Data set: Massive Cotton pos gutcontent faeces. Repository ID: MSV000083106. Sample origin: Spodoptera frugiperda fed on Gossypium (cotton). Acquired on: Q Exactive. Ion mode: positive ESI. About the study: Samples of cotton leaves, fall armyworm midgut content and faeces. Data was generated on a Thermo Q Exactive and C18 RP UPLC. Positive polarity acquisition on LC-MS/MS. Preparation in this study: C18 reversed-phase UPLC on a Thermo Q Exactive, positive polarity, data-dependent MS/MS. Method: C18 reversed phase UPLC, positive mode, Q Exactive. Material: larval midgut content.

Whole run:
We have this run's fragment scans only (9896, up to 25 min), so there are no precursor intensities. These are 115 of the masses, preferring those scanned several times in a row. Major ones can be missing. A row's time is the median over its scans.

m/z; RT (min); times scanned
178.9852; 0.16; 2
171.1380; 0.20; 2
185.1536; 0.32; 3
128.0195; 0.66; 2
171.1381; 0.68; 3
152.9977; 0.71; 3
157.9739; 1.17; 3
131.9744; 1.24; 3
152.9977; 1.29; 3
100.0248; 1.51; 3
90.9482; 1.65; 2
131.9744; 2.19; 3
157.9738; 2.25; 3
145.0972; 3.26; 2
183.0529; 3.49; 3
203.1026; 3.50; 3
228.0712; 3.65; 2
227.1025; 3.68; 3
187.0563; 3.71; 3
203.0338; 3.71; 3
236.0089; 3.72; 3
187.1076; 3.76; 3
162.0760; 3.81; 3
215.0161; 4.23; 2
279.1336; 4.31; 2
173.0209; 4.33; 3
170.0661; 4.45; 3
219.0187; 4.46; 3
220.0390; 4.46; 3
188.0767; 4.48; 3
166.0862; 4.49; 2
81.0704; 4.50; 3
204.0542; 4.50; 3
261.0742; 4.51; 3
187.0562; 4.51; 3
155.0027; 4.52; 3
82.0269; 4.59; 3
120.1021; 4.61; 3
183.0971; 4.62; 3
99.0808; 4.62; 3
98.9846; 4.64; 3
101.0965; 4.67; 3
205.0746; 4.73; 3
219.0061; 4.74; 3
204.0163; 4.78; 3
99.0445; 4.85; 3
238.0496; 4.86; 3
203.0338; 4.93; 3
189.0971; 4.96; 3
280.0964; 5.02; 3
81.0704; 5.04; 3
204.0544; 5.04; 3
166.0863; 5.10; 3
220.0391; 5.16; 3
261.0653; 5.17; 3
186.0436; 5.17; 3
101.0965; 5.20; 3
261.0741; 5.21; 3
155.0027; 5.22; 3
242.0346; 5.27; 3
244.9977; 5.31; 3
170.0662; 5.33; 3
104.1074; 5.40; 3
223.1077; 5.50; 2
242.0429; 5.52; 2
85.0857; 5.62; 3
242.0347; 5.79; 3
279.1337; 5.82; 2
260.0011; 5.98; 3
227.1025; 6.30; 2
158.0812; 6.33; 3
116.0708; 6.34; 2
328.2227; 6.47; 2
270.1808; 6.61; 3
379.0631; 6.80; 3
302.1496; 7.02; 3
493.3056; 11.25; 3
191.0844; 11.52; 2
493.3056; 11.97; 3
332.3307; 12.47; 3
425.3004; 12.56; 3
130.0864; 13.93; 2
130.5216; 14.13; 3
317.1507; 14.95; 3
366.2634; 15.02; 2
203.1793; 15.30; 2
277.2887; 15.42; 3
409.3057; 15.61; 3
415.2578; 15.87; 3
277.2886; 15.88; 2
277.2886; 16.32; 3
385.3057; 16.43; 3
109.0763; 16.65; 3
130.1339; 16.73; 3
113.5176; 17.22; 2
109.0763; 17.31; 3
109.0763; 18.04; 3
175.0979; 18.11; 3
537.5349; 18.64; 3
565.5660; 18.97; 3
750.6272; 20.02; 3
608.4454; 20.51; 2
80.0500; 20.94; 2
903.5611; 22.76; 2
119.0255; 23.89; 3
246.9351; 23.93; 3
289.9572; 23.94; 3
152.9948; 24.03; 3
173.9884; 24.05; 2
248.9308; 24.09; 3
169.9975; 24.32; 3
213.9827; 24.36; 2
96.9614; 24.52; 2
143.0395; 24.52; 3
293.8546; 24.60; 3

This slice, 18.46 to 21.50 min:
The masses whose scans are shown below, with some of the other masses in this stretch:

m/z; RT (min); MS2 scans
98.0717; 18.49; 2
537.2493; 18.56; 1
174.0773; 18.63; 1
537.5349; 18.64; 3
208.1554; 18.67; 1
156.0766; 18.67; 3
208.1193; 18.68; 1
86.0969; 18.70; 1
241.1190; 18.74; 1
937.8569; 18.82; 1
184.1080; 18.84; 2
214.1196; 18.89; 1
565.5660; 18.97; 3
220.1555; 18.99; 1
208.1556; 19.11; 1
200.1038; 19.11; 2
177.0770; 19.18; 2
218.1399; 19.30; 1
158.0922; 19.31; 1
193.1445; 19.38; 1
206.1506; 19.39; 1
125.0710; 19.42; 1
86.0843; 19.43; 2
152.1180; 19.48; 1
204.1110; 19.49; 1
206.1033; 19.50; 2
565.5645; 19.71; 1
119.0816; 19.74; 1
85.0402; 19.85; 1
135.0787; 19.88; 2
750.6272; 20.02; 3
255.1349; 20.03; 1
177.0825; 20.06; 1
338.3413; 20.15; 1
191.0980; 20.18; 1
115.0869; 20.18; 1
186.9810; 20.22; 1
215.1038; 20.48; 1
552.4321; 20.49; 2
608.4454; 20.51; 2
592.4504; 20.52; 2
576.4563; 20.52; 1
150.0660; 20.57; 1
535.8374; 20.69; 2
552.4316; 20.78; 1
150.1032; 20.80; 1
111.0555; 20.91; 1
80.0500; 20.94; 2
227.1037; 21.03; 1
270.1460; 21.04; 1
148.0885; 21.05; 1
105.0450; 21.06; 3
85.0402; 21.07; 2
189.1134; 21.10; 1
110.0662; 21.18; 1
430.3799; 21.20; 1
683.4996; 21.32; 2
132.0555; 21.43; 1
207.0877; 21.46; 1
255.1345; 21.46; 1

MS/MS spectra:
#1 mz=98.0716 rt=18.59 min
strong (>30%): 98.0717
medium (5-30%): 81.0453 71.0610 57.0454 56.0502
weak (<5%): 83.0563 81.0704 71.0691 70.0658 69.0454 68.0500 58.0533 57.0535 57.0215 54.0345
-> Losses from the precursor: NH3 to 81.0453, HCN to 71.0610. Formula candidates: C4H8N3+, score 0.89. If right, neutral C4H7N3, [M+H]+. If C4H8N3+: fragment formulas: 81.0453 C4H5N2+, 71.0610 C3H7N2+, 57.0454 C2H5N2+, 56.0502 C3H6N+, 54.0345 C3H4N+. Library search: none.

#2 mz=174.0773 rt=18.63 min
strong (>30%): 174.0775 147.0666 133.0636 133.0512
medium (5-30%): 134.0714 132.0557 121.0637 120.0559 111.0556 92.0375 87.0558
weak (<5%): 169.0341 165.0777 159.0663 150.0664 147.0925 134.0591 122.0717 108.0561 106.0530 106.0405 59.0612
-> Ion formula probably C8H8N5+. This spectrum alone may not be enough to confirm it. Estimated probability 0.81.
Peak formulas, by exact mass: m/z 106.0405 C5H4N3+ loss of C3H4N2; m/z 120.0559 C6H6N3+ loss of C2H2N2; m/z 132.0557 C7H6N3+ loss of CH2N2; m/z 133.0512 C6H5N4+ loss of C2H3N; m/z 133.0636 C7H7N3+•; m/z 134.0714 C7H8N3+ loss of CN2; m/z 147.0666 C7H7N4+ loss of HCN; m/z 174.0775 C8H8N5+ precursor

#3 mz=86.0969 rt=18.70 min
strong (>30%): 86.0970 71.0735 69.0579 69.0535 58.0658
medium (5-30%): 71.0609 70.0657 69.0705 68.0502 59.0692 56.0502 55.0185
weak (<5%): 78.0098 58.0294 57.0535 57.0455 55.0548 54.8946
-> Losses from the precursor: C2H4 to 58.0658. Fragments with one fitting formula: 70.0657 C4H8N+, 69.0705 C5H9+, 58.0658 C3H8N+, 56.0502 C3H6N+. No confident formula. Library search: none.

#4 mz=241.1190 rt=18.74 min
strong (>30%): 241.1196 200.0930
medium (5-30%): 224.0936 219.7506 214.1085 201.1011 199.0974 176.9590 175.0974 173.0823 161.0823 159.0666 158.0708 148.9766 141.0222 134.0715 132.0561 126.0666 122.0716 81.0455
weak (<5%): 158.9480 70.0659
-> Ion formula probably C12H13N6+. This ion alone may not settle the call. Estimated probability 0.86.
Peak formulas, by exact mass: m/z 70.0659 C4H8N+; m/z 81.0455 C4H5N2+; m/z 122.0716 C6H8N3+; m/z 132.0561 C7H6N3+; m/z 134.0715 C7H8N3+; m/z 158.0708 C9H8N3+ loss of C3H5N3; m/z 159.0666 C8H7N4+ loss of C4H6N2; m/z 161.0823 C8H9N4+ loss of C4H4N2; m/z 173.0823 C9H9N4+ loss of C3H4N2; m/z 175.0974 C9H11N4+ loss of C3H2N2; m/z 199.0974 C11H11N4+ loss of CH2N2; m/z 200.0930 C10H10N5+ loss of C2H3N; m/z 201.1011 C10H11N5+•; m/z 214.1085 C11H12N5+ loss of HCN; m/z 224.0936 C12H10N5+ loss of NH3; m/z 241.1196 C12H13N6+ precursor

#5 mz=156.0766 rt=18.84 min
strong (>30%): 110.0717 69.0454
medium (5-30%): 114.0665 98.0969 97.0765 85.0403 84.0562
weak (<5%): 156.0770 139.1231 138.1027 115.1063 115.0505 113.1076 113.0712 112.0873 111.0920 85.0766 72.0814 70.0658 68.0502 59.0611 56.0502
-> Likely formula C6H9N3O2 ([M+H]+, ion C6H10N3O2+). Estimated probability 0.88.
Peak formulas, by exact mass: m/z 69.0454 C3H5N2+ loss of C3H5NO2; m/z 84.0562 C3H6N3+ loss of C3H4O2; m/z 85.0403 C3H5N2O+ loss of C3H5NO; m/z 85.0766 C4H9N2+ loss of C2HNO2; m/z 97.0765 C5H9N2+ loss of CHNO2; m/z 110.0717 C5H8N3+ loss of CH2O2; m/z 113.0712 C5H9N2O+ loss of HNCO; m/z 114.0665 C4H8N3O+ loss of C2H2O; m/z 156.0770 C6H10N3O2+ precursor
Structure candidates for C6H9N3O2 [M+H]+, most likely first: histidine, NC(Cc1c[nH]cn1)C(=O)O, p=14%; 3-(1-Pyrazolyl)-alanine, NC(Cn1cccn1)C(=O)O, p=7%; 2-(pyrazol-1-ylamino)propanoic acid, CC(Nn1cccn1)C(=O)O, p=7%; something else, p=72%

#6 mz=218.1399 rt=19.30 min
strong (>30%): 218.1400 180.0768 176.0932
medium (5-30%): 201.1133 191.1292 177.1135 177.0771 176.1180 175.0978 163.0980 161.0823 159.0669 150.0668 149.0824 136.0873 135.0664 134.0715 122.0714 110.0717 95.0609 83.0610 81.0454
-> The ion is C11H16N5+. This ion alone may not settle the call. Estimated probability 0.98.
Peak formulas, by exact mass: m/z 81.0454 C4H5N2+; m/z 83.0610 C4H7N2+; m/z 95.0609 C5H7N2+; m/z 110.0717 C5H8N3+; m/z 122.0714 C6H8N3+ loss of C5H8N2; m/z 134.0715 C7H8N3+ loss of C4H8N2; m/z 135.0664 C6H7N4+ loss of C5H9N; m/z 136.0873 C7H10N3+ loss of C4H6N2; m/z 149.0824 C7H9N4+ loss of C4H7N; m/z 159.0669 C8H7N4+ loss of C3H9N; m/z 161.0823 C8H9N4+ loss of C3H7N; m/z 163.0980 C8H11N4+ loss of C3H5N; m/z 175.0978 C9H11N4+ loss of C2H5N; m/z 176.0932 C8H10N5+ loss of C3H6; m/z 176.1180 C10H14N3+ loss of CH2N2; m/z 191.1292 C10H15N4+ loss of HCN; m/z 201.1133 C11H13N4+ loss of NH3; m/z 218.1400 C11H16N5+ precursor

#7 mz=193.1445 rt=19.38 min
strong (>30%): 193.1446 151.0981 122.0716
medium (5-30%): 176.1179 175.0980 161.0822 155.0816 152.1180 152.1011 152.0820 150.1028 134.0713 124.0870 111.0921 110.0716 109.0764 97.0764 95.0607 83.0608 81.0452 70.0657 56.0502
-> Ion formula probably C10H17N4+. This spectrum alone may not be enough to confirm it. Estimated probability 0.84.
Peak formulas, by exact mass: m/z 56.0502 C3H6N+; m/z 70.0657 C4H8N+; m/z 81.0452 C4H5N2+; m/z 83.0608 C4H7N2+; m/z 95.0607 C5H7N2+ loss of C5H10N2; m/z 97.0764 C5H9N2+ loss of C5H8N2; m/z 109.0764 C6H9N2+ loss of C4H8N2; m/z 110.0716 C5H8N3+ loss of C5H9N; m/z 111.0921 C6H11N2+ loss of C4H6N2; m/z 122.0716 C6H8N3+ loss of C4H9N; m/z 124.0870 C6H10N3+ loss of C4H7N; m/z 134.0713 C7H8N3+ loss of C3H9N; m/z 150.1028 C8H12N3+ loss of C2H5N; m/z 151.0981 C7H11N4+ loss of C3H6; m/z 152.1180 C8H14N3+ loss of C2H3N; m/z 176.1179 C10H14N3+ loss of NH3; m/z 193.1446 C10H17N4+ precursor

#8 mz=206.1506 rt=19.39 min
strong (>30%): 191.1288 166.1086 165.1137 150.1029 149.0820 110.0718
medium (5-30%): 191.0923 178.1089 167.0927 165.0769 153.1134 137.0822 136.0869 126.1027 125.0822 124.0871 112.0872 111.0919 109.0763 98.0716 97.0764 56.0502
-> Fragments with one fitting formula: 153.1134 C7H13N4+, 56.0502 C3H6N+. No confident formula. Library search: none.

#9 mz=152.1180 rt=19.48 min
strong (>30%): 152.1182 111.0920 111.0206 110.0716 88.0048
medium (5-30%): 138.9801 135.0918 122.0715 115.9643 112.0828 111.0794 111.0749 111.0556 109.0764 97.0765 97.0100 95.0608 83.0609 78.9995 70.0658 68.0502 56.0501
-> Ion formula probably C8H14N3+.

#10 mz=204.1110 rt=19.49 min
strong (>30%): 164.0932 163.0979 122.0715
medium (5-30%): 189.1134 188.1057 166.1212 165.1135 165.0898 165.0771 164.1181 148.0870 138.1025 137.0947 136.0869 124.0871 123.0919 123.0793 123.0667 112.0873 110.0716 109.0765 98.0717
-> Fragments with one fitting formula: 164.1181 C9H14N3+, 164.0932 C7H10N5+, 148.0870 C8H10N3+, 138.1025 C7H12N3+, 136.0869 C7H10N3+, 124.0871 C6H10N3+, 123.0919 C7H11N2+, 122.0715 C6H8N3+, 112.0873 C5H10N3+, 110.0716 C5H8N3+, 109.0765 C6H9N2+, 98.0717 C4H8N3+. No confident formula. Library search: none.

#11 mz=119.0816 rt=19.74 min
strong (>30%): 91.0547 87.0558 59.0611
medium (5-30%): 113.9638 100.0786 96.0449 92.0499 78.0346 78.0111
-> Ion formula probably C4H11N2O2+. Estimated probability 0.83.
Peak formulas, by exact mass: m/z 59.0611 C2H7N2+ loss of C2H4O2; m/z 87.0558 C3H7N2O+ loss of CH4O

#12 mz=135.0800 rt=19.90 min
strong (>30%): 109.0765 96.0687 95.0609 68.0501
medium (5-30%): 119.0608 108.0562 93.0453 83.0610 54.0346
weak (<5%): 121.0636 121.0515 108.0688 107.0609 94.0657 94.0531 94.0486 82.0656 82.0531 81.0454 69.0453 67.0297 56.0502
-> Fragments with one fitting formula: 119.0608 C7H7N2+, 108.0562 C5H6N3+, 95.0609 C5H7N2+, 93.0453 C5H5N2+, 68.0501 C4H6N+. No confident formula. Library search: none.

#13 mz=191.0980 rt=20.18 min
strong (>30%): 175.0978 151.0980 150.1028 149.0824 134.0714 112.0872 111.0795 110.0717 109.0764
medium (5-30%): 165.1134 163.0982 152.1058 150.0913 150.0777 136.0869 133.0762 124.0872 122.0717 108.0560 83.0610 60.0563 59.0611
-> Fragments with one fitting formula: 112.0872 C5H10N3+, 83.0610 C4H7N2+, 59.0611 C2H7N2+. No confident formula. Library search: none.

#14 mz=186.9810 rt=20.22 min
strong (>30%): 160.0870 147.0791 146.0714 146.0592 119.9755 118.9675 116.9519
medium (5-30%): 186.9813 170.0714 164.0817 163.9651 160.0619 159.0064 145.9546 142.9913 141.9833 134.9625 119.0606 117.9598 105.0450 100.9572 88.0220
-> Reads as inorganic or metal-containing ion. This scan alone may not settle the call. Estimated probability 0.78.

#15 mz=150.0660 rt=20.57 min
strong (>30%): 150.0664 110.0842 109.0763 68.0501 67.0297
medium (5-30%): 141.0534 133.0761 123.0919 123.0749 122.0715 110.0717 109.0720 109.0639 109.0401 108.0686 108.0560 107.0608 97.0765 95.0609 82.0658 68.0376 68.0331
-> Ion formula probably C7H8N3O+.

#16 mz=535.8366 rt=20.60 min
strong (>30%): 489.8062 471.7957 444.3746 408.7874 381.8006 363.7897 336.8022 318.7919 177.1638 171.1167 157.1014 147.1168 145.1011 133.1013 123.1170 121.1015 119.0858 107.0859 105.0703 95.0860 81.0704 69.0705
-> Reads as inorganic or metal-containing ion. Estimated probability 0.80.

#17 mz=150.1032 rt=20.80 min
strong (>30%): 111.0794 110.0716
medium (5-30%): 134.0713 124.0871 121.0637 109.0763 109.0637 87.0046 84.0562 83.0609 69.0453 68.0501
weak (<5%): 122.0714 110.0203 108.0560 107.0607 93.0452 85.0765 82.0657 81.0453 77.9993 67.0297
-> Likely formula C8H11N3 ([M+H]+, ion C8H12N3+). Estimated probability 0.84.
Peak formulas, by exact mass: m/z 68.0501 C4H6N+ loss of C4H6N2; m/z 69.0453 C3H5N2+ loss of C5H7N; m/z 82.0657 C5H8N+ loss of C3H4N2; m/z 83.0609 C4H7N2+ loss of C4H5N; m/z 84.0562 C3H6N3+ loss of C5H6; m/z 109.0763 C6H9N2+ loss of C2H3N; m/z 110.0716 C5H8N3+ loss of C3H4; m/z 122.0714 C6H8N3+ loss of C2H4; m/z 124.0871 C6H10N3+ loss of C2H2; m/z 134.0713 C7H8N3+ loss of CH4

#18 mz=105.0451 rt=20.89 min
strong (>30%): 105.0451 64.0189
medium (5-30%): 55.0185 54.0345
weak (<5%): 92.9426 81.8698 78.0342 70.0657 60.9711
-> Ion formula probably C6H5N2+. May be an in-source fragment. Estimated probability 0.89.
Peak formulas, by exact mass: m/z 64.0189 C4H2N+ loss of C2H3N; m/z 105.0451 C6H5N2+ precursor

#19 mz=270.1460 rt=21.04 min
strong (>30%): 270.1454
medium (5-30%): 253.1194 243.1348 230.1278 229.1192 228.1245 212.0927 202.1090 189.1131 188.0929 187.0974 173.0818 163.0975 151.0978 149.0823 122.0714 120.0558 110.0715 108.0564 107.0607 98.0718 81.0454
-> Ion formula probably C13H16N7+. Estimated probability 0.73.
Peak formulas, by exact mass: m/z 81.0454 C4H5N2+; m/z 98.0718 C4H8N3+; m/z 107.0607 C6H7N2+; m/z 108.0564 C5H6N3+; m/z 110.0715 C5H8N3+; m/z 120.0558 C6H6N3+; m/z 122.0714 C6H8N3+; m/z 149.0823 C7H9N4+; m/z 151.0978 C7H11N4+; m/z 163.0975 C8H11N4+; m/z 173.0818 C9H9N4+ loss of C4H7N3; m/z 187.0974 C10H11N4+ loss of C3H5N3; m/z 188.0929 C9H10N5+ loss of C4H6N2; m/z 189.1131 C10H13N4+ loss of C3H3N3; m/z 202.1090 C10H12N5+ loss of C3H4N2; m/z 212.0927 C11H10N5+ loss of C2H6N2; m/z 228.1245 C12H14N5+ loss of CH2N2; m/z 229.1192 C11H13N6+ loss of C2H3N; m/z 230.1278 C11H14N6+•; m/z 253.1194 C13H13N6+ loss of NH3; m/z 270.1454 C13H16N7+ precursor

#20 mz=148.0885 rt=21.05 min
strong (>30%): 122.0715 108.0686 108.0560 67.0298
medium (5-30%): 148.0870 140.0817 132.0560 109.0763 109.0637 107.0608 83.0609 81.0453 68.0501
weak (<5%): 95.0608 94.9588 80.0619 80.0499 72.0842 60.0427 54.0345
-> Likely formula C8H9N3 ([M+H]+, ion C8H10N3+). Estimated probability 0.90.
Peak formulas, by exact mass: m/z 67.0298 C3H3N2+ loss of C5H7N; m/z 68.0501 C4H6N+ loss of C4H4N2; m/z 81.0453 C4H5N2+ loss of C4H5N; m/z 83.0609 C4H7N2+ loss of C4H3N; m/z 95.0608 C5H7N2+ loss of C3H3N; m/z 107.0608 C6H7N2+ loss of C2H3N; m/z 108.0560 C5H6N3+ loss of C3H4; m/z 108.0686 C6H8N2+•; m/z 109.0763 C6H9N2+ loss of C2HN; m/z 122.0715 C6H8N3+ loss of C2H2; m/z 132.0560 C7H6N3+ loss of CH4; m/z 148.0870 C8H10N3+ precursor

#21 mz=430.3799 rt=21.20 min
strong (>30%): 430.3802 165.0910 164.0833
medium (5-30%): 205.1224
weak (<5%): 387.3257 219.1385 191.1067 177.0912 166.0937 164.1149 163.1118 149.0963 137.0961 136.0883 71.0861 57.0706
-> No confident formula. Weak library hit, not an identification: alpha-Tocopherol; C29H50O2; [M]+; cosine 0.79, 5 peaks.

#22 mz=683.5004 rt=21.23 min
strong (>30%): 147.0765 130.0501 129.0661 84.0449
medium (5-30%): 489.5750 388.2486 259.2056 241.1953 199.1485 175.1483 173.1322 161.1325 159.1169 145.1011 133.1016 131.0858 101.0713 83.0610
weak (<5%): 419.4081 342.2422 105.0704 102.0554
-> Ion formula probably C41H67N2O6+. Estimated probability 0.69.
Peak formulas, by exact mass: m/z 83.0610 C4H7N2+; m/z 84.0449 C4H6NO+; m/z 101.0713 C4H9N2O+; m/z 102.0554 C4H8NO2+; m/z 105.0704 C8H9+; m/z 129.0661 C5H9N2O2+; m/z 130.0501 C5H8NO3+; m/z 131.0858 C10H11+; m/z 133.1016 C10H13+; m/z 145.1011 C11H13+; m/z 147.0765 C5H11N2O3+; m/z 159.1169 C12H15+; m/z 161.1325 C12H17+; m/z 173.1322 C13H17+; m/z 175.1483 C13H19+; m/z 199.1485 C15H19+; m/z 241.1953 C18H25+; m/z 259.2056 C18H27O+; m/z 388.2486 C23H34NO4+
Structure candidates for C41H66N2O6 [M+H]+, most likely first: CCC=CCC=CCC=CCCCCCCCC(=O)OC(C)C=CCC=CCC=CCCCCCCCC(=O)NC(CCC(N)=O)C(=O)O, p=42%; CCC=CCC=CCC=CCCCCCCCC(=O)OC(C=CCC=CCC=CCC)CCCCCCC(=O)NC(CCC(N)=O)C(=O)O (in silico), p=3%; something else, p=55%

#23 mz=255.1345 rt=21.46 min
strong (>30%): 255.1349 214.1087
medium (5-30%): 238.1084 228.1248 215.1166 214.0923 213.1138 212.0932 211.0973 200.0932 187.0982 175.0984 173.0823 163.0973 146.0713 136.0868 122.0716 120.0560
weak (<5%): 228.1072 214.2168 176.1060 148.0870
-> Ion formula probably C13H15N6+. This ion alone may not settle the call. Estimated probability 0.87.
Peak formulas, by exact mass: m/z 120.0560 C6H6N3+; m/z 122.0716 C6H8N3+; m/z 136.0868 C7H10N3+; m/z 146.0713 C8H8N3+; m/z 148.0870 C8H10N3+; m/z 163.0973 C8H11N4+ loss of C5H4N2; m/z 173.0823 C9H9N4+ loss of C4H6N2; m/z 175.0984 C9H11N4+ loss of C4H4N2; m/z 176.1060 C9H12N4+•; m/z 187.0982 C10H11N4+ loss of C3H4N2; m/z 200.0932 C10H10N5+ loss of C3H5N; m/z 212.0932 C11H10N5+ loss of C2H5N; m/z 213.1138 C12H13N4+ loss of CH2N2; m/z 214.1087 C11H12N5+ loss of C2H3N; m/z 215.1166 C11H13N5+•; m/z 228.1248 C12H14N5+ loss of HCN; m/z 238.1084 C13H12N5+ loss of NH3; m/z 255.1349 C13H15N6+ precursor

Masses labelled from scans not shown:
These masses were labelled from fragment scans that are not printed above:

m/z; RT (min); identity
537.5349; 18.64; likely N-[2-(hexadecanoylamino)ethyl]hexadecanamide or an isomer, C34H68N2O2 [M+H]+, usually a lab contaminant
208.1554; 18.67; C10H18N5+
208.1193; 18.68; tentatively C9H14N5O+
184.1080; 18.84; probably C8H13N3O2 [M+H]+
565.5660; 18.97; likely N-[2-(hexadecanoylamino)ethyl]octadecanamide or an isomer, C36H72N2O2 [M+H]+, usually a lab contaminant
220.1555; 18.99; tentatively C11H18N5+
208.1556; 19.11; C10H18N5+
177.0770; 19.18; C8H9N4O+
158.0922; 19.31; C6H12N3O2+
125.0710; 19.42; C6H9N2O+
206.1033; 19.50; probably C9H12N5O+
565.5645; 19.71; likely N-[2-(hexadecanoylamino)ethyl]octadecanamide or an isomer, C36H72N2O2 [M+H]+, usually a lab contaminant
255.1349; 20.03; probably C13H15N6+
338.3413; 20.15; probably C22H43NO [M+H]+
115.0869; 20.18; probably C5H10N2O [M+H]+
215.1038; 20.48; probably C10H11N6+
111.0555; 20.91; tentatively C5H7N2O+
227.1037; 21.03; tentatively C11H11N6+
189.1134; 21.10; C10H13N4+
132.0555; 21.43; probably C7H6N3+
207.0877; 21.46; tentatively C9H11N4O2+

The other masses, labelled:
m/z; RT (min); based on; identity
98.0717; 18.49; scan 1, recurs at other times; unlabelled (perhaps background, or a peak's tail)
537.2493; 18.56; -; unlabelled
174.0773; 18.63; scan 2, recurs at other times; tentatively C8H8N5+ (perhaps background, or a peak's tail)
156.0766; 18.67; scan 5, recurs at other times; probably C6H9N3O2 [M+H]+ (perhaps background, or a peak's tail)
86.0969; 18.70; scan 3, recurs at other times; unlabelled (perhaps background, or a peak's tail)
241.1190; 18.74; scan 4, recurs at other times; tentatively C12H13N6+ (perhaps background, or a peak's tail)
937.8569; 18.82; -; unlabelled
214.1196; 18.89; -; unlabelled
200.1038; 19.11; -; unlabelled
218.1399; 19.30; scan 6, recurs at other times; probably C11H16N5+ (perhaps background, or a peak's tail)
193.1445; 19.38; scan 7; tentatively C10H17N4+
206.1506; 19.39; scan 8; unlabelled
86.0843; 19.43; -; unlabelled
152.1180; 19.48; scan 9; tentatively C8H14N3+
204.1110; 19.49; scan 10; unlabelled
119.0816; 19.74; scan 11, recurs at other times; tentatively C4H11N2O2+ (perhaps background, or a peak's tail)
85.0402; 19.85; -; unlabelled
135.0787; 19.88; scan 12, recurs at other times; unlabelled (perhaps background, or a peak's tail)
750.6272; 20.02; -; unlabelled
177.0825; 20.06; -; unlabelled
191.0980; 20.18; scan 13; unlabelled
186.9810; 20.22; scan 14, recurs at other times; probably an inorganic or metal-containing ion (perhaps background, or a peak's tail)
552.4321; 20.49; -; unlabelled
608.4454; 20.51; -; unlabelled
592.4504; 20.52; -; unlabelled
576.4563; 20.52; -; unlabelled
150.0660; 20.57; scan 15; tentatively C7H8N3O+
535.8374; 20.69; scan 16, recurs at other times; probably an inorganic or metal-containing ion (perhaps background, or a peak's tail)
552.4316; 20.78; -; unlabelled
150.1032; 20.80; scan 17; probably C8H11N3 [M+H]+
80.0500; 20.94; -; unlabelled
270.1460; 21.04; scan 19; tentatively C13H16N7+
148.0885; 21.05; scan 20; probably C8H9N3 [M+H]+
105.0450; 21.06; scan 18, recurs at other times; tentatively C6H5N2+ (perhaps background, or a peak's tail)
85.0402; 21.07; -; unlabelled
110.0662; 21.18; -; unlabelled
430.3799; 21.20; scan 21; unlabelled
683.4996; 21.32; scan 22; tentatively C41H67N2O6+
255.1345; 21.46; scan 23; tentatively C13H15N6+